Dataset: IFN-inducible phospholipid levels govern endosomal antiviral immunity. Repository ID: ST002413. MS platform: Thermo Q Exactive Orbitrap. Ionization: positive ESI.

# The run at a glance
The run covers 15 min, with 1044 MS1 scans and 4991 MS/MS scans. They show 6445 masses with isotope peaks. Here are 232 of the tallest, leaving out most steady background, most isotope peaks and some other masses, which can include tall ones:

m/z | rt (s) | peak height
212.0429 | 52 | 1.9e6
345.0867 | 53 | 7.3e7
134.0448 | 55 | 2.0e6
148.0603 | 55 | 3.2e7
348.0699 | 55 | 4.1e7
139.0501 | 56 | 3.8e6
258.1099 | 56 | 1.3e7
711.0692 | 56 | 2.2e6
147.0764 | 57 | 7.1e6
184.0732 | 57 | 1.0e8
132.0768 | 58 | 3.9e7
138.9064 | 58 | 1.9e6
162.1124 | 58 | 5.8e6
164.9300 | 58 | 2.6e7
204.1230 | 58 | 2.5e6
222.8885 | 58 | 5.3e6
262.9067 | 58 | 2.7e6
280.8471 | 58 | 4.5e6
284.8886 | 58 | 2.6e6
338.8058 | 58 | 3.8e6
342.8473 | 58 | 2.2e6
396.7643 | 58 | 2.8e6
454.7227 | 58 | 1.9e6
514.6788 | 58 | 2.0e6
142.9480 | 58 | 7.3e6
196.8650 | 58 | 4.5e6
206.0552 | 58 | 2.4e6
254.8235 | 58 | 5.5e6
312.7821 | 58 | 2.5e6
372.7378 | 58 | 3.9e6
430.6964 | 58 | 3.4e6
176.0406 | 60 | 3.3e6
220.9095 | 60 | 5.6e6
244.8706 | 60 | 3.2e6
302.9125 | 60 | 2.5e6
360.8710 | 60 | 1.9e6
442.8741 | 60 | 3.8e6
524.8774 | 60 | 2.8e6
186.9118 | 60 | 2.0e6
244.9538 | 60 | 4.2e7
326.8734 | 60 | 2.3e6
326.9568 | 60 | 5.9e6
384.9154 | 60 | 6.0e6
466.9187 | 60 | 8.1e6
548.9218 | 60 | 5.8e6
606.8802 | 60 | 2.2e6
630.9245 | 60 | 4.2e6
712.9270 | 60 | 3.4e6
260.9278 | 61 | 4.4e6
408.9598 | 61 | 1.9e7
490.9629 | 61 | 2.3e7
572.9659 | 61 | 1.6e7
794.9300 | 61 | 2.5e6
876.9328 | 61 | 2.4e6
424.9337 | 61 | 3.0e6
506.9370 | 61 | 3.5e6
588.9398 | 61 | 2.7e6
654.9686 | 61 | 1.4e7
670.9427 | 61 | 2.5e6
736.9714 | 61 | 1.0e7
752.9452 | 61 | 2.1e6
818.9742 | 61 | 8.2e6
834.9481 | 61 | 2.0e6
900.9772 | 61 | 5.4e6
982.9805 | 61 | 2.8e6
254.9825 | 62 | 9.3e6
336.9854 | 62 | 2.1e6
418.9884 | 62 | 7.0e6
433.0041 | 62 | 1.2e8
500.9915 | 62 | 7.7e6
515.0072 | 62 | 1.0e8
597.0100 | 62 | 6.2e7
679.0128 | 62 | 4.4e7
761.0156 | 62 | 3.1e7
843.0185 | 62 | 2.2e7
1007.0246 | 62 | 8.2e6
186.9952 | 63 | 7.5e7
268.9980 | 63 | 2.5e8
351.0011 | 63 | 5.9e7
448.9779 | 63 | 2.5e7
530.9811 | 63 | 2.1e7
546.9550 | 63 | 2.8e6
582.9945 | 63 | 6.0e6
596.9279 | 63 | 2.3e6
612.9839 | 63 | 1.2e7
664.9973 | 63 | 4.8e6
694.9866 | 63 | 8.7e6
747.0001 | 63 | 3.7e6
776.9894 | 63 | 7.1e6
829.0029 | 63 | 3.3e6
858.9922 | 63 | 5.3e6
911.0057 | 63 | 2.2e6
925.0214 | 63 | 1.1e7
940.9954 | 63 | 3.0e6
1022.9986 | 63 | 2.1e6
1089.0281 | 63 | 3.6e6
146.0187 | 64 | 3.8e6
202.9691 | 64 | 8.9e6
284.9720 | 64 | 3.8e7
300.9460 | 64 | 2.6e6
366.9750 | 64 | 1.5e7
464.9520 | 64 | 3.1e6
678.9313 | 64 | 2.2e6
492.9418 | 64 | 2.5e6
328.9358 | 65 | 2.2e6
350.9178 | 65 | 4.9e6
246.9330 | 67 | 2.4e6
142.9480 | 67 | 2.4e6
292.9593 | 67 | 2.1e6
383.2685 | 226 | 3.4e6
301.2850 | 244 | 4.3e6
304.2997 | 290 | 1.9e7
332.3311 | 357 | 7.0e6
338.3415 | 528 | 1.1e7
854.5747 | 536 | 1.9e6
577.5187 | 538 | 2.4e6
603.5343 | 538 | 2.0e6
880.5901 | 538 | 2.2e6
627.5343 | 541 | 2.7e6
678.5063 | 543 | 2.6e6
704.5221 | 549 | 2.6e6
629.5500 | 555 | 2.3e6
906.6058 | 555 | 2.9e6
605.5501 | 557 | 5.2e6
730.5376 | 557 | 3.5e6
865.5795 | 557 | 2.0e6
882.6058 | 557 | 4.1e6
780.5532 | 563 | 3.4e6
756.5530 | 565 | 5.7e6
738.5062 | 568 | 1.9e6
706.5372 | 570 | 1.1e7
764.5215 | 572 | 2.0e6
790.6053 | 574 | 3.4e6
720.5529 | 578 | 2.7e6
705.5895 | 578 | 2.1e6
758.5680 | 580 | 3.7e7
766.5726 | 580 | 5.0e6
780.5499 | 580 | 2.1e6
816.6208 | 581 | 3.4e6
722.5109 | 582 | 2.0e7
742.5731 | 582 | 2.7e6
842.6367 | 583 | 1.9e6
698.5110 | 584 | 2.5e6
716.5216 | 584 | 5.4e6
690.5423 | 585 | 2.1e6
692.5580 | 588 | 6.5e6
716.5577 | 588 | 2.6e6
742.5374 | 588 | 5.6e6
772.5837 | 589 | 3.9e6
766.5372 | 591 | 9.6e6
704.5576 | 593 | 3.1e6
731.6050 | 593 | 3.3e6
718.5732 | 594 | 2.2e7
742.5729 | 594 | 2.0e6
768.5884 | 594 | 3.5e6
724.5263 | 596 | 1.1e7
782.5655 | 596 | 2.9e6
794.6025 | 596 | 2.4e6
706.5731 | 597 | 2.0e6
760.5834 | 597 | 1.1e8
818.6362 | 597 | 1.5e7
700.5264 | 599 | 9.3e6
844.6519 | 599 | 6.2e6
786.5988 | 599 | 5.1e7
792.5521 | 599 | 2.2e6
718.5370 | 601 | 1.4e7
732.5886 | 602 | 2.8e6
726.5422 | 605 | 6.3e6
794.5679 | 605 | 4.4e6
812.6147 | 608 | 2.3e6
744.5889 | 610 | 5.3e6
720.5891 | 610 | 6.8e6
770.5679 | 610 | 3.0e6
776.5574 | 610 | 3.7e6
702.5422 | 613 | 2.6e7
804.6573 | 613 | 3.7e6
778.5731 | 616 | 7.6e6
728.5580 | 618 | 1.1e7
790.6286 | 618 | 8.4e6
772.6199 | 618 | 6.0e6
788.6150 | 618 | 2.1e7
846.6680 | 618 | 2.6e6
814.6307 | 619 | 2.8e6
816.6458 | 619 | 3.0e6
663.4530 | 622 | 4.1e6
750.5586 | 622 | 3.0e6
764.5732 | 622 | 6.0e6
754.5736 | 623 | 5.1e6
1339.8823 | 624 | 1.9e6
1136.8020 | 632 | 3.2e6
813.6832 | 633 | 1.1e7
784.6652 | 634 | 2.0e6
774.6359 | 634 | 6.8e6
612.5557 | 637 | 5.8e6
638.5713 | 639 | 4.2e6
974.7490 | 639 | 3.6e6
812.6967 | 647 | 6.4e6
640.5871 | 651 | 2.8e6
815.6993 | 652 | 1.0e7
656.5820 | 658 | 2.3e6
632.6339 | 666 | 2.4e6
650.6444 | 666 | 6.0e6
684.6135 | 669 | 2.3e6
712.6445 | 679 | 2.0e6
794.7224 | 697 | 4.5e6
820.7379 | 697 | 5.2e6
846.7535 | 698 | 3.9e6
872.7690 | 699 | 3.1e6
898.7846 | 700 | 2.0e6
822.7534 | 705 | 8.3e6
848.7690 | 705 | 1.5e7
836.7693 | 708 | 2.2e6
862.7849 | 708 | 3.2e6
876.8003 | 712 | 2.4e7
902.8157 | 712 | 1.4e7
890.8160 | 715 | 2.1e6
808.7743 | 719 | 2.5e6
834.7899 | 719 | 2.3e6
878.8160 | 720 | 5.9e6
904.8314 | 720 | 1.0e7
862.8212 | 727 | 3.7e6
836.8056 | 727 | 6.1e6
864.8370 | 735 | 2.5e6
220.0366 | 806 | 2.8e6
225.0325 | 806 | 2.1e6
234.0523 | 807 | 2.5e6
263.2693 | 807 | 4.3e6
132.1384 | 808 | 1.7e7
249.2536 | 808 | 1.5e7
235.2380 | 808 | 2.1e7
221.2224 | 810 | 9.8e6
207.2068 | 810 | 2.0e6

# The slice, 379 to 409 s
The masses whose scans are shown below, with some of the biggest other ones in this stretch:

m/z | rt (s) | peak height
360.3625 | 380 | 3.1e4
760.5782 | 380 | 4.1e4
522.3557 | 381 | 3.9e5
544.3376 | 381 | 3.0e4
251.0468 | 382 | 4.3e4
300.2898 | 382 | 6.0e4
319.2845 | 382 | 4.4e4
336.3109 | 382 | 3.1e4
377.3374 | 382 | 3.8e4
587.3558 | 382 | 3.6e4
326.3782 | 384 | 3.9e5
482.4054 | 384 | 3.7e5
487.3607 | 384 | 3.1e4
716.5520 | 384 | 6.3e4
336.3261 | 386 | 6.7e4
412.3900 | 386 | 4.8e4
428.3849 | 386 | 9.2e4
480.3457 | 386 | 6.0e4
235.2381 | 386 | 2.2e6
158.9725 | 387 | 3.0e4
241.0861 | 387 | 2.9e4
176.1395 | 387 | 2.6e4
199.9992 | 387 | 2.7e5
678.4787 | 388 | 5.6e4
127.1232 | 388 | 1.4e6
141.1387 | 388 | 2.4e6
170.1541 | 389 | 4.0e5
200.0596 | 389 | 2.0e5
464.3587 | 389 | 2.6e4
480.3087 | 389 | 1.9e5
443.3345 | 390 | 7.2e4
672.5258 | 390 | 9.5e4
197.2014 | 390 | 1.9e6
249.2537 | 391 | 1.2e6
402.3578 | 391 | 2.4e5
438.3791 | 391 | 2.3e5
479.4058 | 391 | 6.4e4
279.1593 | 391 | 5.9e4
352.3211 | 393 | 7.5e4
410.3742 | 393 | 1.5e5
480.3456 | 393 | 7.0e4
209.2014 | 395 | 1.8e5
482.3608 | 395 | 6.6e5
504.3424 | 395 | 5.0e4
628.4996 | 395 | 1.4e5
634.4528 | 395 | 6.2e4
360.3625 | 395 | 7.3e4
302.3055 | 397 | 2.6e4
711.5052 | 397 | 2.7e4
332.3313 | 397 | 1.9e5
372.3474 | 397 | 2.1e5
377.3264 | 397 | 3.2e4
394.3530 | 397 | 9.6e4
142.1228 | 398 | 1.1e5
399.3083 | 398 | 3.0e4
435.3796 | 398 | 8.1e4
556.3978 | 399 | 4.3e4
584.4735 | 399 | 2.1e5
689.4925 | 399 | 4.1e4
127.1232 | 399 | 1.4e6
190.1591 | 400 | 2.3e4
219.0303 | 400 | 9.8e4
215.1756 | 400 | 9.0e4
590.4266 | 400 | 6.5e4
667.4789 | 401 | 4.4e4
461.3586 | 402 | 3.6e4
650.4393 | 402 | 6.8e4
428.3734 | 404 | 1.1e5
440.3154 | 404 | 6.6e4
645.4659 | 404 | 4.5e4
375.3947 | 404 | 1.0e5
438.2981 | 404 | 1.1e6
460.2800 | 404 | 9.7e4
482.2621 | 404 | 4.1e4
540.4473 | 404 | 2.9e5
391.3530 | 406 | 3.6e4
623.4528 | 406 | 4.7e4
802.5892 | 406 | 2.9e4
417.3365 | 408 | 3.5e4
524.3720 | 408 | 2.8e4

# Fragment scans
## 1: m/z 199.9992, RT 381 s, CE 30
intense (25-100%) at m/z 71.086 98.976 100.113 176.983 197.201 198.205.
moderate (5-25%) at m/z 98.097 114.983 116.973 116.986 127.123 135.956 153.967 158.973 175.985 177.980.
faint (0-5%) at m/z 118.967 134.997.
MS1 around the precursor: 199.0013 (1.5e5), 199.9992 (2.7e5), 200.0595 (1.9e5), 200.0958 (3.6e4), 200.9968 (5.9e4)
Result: No confident formula. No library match. The spectrum may be mixed.

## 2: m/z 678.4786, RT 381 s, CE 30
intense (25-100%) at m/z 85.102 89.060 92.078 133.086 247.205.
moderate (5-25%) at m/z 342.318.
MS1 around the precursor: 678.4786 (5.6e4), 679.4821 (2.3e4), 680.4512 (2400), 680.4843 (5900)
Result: Best ion formula, uncertain: C35H68NO11+. (p = 0.78)

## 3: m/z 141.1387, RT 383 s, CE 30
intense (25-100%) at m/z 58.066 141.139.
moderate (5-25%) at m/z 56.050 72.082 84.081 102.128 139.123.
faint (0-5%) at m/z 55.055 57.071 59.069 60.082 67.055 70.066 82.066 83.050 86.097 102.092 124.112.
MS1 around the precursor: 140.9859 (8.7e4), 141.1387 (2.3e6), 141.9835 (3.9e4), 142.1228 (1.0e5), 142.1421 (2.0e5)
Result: Assigned product ions: 102.128 C6H16N+, 84.081 C5H10N+, 72.082 C4H10N+, 70.066 C4H8N+, 58.066 C3H8N+, 56.050 C3H6N+. C8H17N2+; most likely C8H16N2 as [M+H]+. No structure assigned. (p = 0.72)

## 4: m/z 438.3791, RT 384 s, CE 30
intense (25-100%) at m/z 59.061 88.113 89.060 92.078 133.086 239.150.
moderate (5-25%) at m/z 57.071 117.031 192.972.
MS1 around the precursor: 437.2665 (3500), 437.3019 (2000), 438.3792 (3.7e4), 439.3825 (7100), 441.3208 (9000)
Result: Assigned product ions: 239.150 C10H23O6+, 57.071 C4H9+. Best ion formula, uncertain: C23H52NO6+. (p = 0.66)

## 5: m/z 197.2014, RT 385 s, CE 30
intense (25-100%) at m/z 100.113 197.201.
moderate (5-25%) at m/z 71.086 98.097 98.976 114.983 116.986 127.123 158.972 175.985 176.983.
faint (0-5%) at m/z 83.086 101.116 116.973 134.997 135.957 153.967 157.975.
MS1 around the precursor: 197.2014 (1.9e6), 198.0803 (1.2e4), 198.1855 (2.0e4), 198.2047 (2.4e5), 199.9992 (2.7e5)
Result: Best ion formula, uncertain: C12H25N2+. This spectrum alone may not be enough to confirm it. (p = 0.71)

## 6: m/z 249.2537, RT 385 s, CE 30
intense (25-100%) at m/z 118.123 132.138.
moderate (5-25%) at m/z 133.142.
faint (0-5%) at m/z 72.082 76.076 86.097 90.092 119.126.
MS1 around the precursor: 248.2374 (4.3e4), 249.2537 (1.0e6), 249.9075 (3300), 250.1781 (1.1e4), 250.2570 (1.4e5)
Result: Fragments with one fitting formula: 132.138 C7H18NO+, 118.123 C6H16NO+. No confident formula. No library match.

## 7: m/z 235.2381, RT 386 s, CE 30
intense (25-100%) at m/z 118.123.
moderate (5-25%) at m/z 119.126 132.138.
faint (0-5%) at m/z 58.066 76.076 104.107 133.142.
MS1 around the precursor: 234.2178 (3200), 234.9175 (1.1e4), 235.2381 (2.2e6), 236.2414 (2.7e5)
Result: Best ion formula, uncertain: C12H31N2O2+. This spectrum alone may not be enough to confirm it. (p = 0.67)

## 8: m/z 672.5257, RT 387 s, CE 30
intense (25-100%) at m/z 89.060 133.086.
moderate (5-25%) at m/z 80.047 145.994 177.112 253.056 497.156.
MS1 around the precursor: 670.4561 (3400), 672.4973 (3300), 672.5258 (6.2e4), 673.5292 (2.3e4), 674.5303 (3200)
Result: Assigned ions: 253.056 C8H13O9+, 177.112 C8H17O4+, 133.086 C6H13O3+, 89.060 C4H9O2+. C34H74NO11+; most likely C34H70O11 as [M+NH4]+. No structure assigned. (p = 0.88). Likely class: Organooxygen compounds.
Ranked candidates for C34H70O11 [M+NH4]+: 0.28 CCCCCCCCCCCCCCOCCOCCOCCOCCOCCOCCOCCOCCOCCOCCO; 0.05 CCCCCCCCCCCCC(C)OCCOCCOCCOCCOCCOCCOCCOCCOCCOCCO (in silico); 0.67 something else

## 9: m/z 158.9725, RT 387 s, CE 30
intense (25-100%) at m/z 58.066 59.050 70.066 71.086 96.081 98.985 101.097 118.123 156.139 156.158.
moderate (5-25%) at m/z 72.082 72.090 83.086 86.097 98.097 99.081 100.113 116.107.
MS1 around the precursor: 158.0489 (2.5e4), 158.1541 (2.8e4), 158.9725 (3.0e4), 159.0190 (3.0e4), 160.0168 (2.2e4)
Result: No confident formula. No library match. The spectrum may be mixed.

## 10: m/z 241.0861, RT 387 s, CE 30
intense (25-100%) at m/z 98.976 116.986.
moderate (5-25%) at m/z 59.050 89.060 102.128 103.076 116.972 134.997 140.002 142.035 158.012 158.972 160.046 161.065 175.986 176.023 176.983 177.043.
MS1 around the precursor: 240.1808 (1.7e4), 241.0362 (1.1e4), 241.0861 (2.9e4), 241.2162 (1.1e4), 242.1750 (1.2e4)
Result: Fragments with one fitting formula: 103.076 C5H11O2+, 102.128 C6H16N+, 89.060 C4H9O2+. No confident formula. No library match. The spectrum may be mixed.

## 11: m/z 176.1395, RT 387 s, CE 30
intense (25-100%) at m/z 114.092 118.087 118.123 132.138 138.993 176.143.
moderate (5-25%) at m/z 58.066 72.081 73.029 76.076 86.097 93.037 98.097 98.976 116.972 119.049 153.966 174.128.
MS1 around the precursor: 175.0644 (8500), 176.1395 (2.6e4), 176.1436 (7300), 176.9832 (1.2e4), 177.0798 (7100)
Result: Fragments with one fitting formula: 118.123 C6H16NO+, 118.087 C5H12NO2+, 114.092 C6H12NO+, 98.097 C6H12N+, 73.029 C3H5O2+. Formula candidates: C7H18N3O2+ 0.13. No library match.

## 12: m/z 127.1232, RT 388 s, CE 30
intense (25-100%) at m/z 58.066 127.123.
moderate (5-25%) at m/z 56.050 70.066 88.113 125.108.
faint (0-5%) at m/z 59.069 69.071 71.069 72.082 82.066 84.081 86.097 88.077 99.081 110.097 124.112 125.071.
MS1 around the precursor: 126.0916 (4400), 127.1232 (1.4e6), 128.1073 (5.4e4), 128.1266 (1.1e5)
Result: Assigned ions: 88.113 C5H14N+, 70.066 C4H8N+, 58.066 C3H8N+. C7H15N2+; most likely C7H14N2 as [M+H]+. No structure assigned. (p = 0.71)

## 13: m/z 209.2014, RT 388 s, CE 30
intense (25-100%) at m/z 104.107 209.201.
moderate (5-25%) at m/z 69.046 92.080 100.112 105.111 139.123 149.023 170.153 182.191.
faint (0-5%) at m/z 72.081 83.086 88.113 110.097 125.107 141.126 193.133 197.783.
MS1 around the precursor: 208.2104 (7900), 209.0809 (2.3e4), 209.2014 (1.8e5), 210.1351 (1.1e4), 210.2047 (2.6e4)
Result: Fragments with one fitting formula: 100.112 C6H14N+, 69.046 C3H5N2+. No confident formula. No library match.

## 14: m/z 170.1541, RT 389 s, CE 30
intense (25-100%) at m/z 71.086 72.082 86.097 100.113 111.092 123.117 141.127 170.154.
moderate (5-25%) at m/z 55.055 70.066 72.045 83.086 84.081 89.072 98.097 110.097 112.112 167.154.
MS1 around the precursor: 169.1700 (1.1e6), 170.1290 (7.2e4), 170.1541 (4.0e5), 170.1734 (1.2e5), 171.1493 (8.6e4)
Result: C10H20NO+; most likely C10H19NO as [M+H]+. No structure assigned. (p = 0.84)

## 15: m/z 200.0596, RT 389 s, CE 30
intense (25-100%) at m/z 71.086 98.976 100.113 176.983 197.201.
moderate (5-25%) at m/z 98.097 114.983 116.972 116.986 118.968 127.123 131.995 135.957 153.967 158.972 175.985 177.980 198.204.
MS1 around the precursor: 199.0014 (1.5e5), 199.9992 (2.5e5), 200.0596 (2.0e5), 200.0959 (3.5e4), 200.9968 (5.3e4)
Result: Fragments with one fitting formula: 71.086 C5H11+. No confident formula. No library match. The spectrum may be mixed.

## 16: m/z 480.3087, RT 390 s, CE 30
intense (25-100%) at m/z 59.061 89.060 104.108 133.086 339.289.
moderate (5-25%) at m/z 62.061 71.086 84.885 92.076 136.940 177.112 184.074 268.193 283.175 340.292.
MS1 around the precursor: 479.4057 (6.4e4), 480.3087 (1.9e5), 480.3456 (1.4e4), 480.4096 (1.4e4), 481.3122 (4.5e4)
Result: Assigned product ions: 133.086 C6H13O3+, 104.108 C5H14NO+, 89.060 C4H9O2+, 62.061 C2H8NO+. Composition C23H47NO7P+; not identified further. (p = 0.97) Likely class: Glycerophospholipids.

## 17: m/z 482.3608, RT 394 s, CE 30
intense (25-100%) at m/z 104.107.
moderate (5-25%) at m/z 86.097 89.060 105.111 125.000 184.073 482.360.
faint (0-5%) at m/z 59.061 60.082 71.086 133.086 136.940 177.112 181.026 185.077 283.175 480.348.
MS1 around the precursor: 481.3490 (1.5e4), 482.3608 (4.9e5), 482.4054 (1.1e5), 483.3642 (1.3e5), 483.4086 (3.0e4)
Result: Marker ions: 184.073 phosphocholine head group, 104.107 choline, 60.082 protonated trimethylamine. LPC O-16:0, C24H52NO6P, [M+H]+ (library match).

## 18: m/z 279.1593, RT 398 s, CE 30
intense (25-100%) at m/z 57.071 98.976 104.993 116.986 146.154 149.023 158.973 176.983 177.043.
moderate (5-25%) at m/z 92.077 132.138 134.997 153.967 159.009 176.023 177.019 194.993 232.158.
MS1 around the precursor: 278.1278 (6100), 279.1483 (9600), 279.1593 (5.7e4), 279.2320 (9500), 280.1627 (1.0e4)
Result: Assigned ions: 149.023 C8H5O3+, 57.071 C4H9+. Composition C16H23O4+; not identified further. Some main peaks are unassigned, so the spectrum may be mixed.

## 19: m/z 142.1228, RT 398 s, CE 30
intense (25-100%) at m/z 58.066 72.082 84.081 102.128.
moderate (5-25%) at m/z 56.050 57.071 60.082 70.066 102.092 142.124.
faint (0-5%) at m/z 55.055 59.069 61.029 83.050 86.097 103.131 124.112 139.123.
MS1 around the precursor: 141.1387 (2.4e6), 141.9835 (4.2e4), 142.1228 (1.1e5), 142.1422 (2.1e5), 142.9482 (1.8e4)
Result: Peaks explained: 72.082 C4H10N+, 58.066 C3H8N+. C8H16NO+; most likely C8H15NO as [M+H]+. No structure assigned. (p = 0.80) The spectrum may be mixed.

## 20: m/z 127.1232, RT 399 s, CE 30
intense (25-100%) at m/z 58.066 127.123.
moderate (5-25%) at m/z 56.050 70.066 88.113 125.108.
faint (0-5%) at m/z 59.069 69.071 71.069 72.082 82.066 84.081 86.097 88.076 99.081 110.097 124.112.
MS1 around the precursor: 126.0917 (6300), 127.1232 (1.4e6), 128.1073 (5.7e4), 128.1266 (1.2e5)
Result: Fragments: 70.066 C4H8N+, 58.066 C3H8N+. C7H15N2+; most likely C7H14N2 as [M+H]+. No structure assigned. (p = 0.71)

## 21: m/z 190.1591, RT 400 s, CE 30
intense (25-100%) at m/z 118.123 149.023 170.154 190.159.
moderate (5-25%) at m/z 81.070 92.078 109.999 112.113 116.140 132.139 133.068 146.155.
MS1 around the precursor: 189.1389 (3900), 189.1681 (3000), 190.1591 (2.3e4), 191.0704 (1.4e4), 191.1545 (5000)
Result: Neutral losses: HF to 170.154, C6H6 to 112.113. Fragments with one fitting formula: 170.154 C10H20NO+, 112.113 C7H14N+, 81.070 C6H9+. No confident formula. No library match.

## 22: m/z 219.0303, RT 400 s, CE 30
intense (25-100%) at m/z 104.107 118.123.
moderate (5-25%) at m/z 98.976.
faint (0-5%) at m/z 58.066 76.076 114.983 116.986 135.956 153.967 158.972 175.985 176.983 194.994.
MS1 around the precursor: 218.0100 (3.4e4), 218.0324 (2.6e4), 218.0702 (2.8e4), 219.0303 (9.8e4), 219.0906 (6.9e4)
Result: No confident formula. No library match. The spectrum may be mixed.

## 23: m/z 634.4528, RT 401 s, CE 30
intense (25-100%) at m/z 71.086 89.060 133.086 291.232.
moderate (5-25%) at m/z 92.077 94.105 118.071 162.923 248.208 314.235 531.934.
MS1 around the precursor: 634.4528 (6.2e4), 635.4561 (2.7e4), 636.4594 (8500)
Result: Fragments: 133.086 C6H13O3+, 89.060 C4H9O2+, 71.086 C5H11+. [M+NH4]+ of C33H60O10; best candidate, uncertain: Nonoxynol-9, CCCCCCCCCc1ccc(OCCOCCOCCOCCOCCOCCOCCOCCOCCO)cc1. (p = 0.66). Likely class: Phenol ethers.
Ranked candidates for C33H60O10 [M+NH4]+: 0.66 Nonoxynol-9, CCCCCCCCCc1ccc(OCCOCCOCCOCCOCCOCCOCCOCCOCCO)cc1; 0.34 something else

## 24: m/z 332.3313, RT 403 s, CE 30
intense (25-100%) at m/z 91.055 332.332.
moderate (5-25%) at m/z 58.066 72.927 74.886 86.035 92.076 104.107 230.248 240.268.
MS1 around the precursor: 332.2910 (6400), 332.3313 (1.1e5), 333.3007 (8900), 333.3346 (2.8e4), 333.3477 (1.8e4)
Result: Assigned product ions: 91.055 C7H7+, 58.066 C3H8N+. [M]+ of C23H42N; probably Benzyl-dimethyl-tetradecylammonium, CCCCCCCCCCCCCC[N+](C)(C)Cc1ccccc1 or a near isomer.

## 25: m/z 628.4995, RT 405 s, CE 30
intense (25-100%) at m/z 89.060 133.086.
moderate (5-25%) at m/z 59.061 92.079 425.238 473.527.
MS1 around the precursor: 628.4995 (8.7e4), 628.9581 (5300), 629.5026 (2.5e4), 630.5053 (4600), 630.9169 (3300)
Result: Assigned product ions: 133.086 C6H13O3+, 89.060 C4H9O2+. C32H70NO10+; most likely C32H66O10 as [M+NH4]+. No structure assigned. (p = 0.74).
Ranked candidates for C32H66O10 [M+NH4]+: 0.42 CCCCCCCCCCCCCCOCCOCCOCCOCCOCCOCCOCCOCCOCCO; 0.05 CCCCCCCCOCCOCCOCCOCCOCCOCCOCCOCCOCCOCCCCCC; 0.04 CCCCCCCOCCOCCOCCOCCOCCOCCOCCOCCOCCOCCCCCCC; 0.49 something else

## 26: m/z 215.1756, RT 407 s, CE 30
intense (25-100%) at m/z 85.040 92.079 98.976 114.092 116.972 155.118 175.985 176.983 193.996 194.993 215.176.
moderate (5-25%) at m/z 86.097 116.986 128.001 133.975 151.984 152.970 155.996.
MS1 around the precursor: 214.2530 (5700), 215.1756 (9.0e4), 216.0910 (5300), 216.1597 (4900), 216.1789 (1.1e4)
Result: Best ion formula, uncertain: C11H23N2O2+. This spectrum alone may not be enough to confirm it. Some main peaks are unassigned, so the spectrum may be mixed.

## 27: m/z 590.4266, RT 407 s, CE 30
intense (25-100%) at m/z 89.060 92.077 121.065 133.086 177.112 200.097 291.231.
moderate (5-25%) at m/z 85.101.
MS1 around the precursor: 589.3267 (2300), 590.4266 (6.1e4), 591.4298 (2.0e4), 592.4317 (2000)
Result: Fragment formulas: 121.065 C8H9O+, 85.101 C6H13+. [M+NH4]+ of C31H56O9; a weak lead is CCCCCCCCCc1ccc(OCCOCCOCCOCCOCCOCCOCCOCCO)cc1 or something close to it. (p = 0.52). Likely class: Phenol ethers.
Ranked candidates for C31H56O9 [M+NH4]+: 0.48 CCCCCCCCCc1ccc(OCCOCCOCCOCCOCCOCCOCCOCCO)cc1; 0.52 something else

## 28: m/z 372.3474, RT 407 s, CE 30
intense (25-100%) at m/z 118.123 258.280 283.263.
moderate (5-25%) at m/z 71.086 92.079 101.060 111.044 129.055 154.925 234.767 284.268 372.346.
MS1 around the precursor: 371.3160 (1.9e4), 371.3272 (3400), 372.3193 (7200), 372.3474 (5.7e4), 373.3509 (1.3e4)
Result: Best ion formula, uncertain: C22H46NO3+. This spectrum alone may not be enough to confirm it. (p = 0.74).
Ranked candidates for C22H45NO3 [M+H]+: 0.33 N,N-bis(2-hydroxyethyl)octadec-9-en-1-amine oxide, CCCCCCCCC=CCCCCCCCC[N+]([O-])(CCO)CCO; 0.67 something else

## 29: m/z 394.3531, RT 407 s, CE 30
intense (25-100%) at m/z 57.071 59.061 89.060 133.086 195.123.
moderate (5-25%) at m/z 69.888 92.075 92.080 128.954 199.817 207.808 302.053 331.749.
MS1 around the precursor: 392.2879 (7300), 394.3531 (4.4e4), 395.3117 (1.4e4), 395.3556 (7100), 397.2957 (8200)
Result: Composition C21H48NO5+; not identified further. This scan alone may not settle the call. Some main peaks are unassigned, so the spectrum may be mixed.

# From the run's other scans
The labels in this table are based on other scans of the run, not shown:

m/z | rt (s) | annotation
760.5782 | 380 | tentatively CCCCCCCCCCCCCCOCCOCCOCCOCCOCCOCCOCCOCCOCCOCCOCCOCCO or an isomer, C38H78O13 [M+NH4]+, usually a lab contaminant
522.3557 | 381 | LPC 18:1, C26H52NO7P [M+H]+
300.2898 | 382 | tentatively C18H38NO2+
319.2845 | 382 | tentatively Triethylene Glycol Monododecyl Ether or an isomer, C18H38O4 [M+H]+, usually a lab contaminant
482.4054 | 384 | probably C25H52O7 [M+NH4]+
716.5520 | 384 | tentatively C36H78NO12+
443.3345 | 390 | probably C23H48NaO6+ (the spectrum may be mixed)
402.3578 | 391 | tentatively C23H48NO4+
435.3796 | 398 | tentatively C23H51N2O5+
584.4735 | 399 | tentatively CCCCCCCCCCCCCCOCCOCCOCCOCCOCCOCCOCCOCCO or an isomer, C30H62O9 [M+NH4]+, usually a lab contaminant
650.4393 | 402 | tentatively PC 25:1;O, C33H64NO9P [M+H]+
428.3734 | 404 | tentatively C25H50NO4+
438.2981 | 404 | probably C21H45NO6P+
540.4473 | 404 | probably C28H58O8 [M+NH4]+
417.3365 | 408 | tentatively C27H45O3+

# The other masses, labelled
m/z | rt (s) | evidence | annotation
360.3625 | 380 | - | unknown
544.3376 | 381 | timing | probably [M+Na]+ of the molecule that gives 522.3557 (LPC 18:1)
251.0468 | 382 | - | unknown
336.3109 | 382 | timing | probably [M+NH4]+ of the molecule that gives 319.2845 (tentatively Triethylene Glycol Monododecyl Ether or an isomer), usually a lab contaminant
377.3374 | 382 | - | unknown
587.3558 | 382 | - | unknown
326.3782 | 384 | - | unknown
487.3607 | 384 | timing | probably [M+Na]+ of the molecule that gives 482.4054 (C25H52O7)
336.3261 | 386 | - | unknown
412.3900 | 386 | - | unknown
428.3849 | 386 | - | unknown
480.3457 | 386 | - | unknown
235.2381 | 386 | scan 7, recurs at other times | tentatively C12H31N2O2+ (perhaps background, or a peak's tail)
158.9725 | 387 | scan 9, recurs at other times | unknown (perhaps background, or a peak's tail)
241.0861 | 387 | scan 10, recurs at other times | unknown (perhaps background, or a peak's tail)
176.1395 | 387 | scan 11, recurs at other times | unknown (perhaps background, or a peak's tail)
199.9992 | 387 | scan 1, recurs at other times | unknown (perhaps background, or a peak's tail)
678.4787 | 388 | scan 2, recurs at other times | tentatively C35H68NO11+ (perhaps background, or a peak's tail)
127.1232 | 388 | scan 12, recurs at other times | probably C7H14N2 [M+H]+ (perhaps background, or a peak's tail)
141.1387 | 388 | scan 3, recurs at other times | probably C8H16N2 [M+H]+ (perhaps background, or a peak's tail)
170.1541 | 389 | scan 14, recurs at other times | probably C10H19NO [M+H]+ (perhaps background, or a peak's tail)
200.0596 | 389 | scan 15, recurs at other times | unknown (perhaps background, or a peak's tail)
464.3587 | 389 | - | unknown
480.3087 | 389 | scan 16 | C23H47NO7P+
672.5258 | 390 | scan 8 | probably C34H70O11 [M+NH4]+
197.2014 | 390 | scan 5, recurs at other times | tentatively C12H25N2+ (perhaps background, or a peak's tail)
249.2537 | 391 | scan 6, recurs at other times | unknown (perhaps background, or a peak's tail)
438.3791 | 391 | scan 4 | tentatively C23H52NO6+
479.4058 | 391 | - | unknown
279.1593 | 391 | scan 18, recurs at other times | probably C16H23O4+ (the spectrum may be mixed) (perhaps background, or a peak's tail)
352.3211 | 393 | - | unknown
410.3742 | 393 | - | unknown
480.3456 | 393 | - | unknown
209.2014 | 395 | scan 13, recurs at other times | unknown (perhaps background, or a peak's tail)
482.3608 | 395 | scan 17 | putatively LPC O-16:0, C24H52NO6P [M+H]+
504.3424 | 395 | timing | probably [M+Na]+ of the molecule that gives 482.3608 (putatively LPC O-16:0)
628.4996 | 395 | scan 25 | probably C32H66O10 [M+NH4]+
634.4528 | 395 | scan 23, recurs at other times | tentatively Nonoxynol-9, C33H60O10 [M+NH4]+, usually a lab contaminant (perhaps background, or a peak's tail)
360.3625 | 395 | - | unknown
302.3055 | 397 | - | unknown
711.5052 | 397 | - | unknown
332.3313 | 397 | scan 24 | likely Benzyl-dimethyl-tetradecylammonium or an isomer, C23H42N [M]+, usually a lab contaminant
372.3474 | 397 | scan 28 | tentatively C22H46NO3+
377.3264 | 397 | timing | probably [M+H]+ of the molecule that gives 394.3530 (C21H44O5)
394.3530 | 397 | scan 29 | probably C21H48NO5+ (the spectrum may be mixed), which with 377.3264 and 399.3083 fits [M+NH4]+ of C21H44O5
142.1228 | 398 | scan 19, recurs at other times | probably C8H15NO [M+H]+ (the spectrum may be mixed) (perhaps background, or a peak's tail)
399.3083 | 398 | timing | probably [M+Na]+ of the molecule that gives 394.3530 (C21H44O5)
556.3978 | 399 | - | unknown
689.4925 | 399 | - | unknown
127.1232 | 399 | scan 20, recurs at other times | probably C7H14N2 [M+H]+ (perhaps background, or a peak's tail)
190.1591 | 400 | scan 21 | unknown
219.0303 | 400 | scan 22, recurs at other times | unknown (perhaps background, or a peak's tail)
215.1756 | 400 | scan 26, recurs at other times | tentatively C11H23N2O2+ (the spectrum may be mixed) (perhaps background, or a peak's tail)
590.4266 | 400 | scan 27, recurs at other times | tentatively CCCCCCCCCc1ccc(OCCOCCOCCOCCOCCOCCOCCOCCO)cc1 or an isomer, C31H56O9 [M+NH4]+, usually a lab contaminant (perhaps background, or a peak's tail)
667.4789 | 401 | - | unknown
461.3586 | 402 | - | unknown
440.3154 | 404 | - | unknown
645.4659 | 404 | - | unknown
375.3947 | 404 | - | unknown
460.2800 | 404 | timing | probably [M+Na]+ of the molecule that gives 438.2981 (C21H44NO6P)
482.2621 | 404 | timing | probably [M+2Na-H]+ of the molecule that gives 438.2981 (C21H44NO6P)
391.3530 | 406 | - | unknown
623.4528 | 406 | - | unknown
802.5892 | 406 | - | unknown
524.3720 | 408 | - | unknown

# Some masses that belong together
- At 381 s, 2 masses probably come from one molecule, LPC 18:1 (C26H52NO7P): 522.3557 [M+H]+ and 544.3376 [M+Na]+.
- At 382 s, 2 masses probably come from one molecule, tentatively Triethylene Glycol Monododecyl Ether or an isomer (C18H38O4), usually a lab contaminant: 319.2845 [M+H]+ and 336.3109 [M+NH4]+.
- At 384 s, 2 masses probably come from one molecule, C25H52O7: 482.4054 [M+NH4]+ and 487.3607 [M+Na]+.
- At 395 s, 2 masses probably come from one molecule, putatively LPC O-16:0 (C24H52NO6P): 482.3608 [M+H]+ and 504.3424 [M+Na]+.
- At 397 s, 3 masses probably come from one molecule, C21H44O5: 394.3530 [M+NH4]+, 377.3264 [M+H]+ and 399.3083 [M+Na]+.
- At 404 s, 3 masses probably come from one molecule, C21H44NO6P: 438.2981 [M+H]+, 460.2800 [M+Na]+ and 482.2621 [M+2Na-H]+.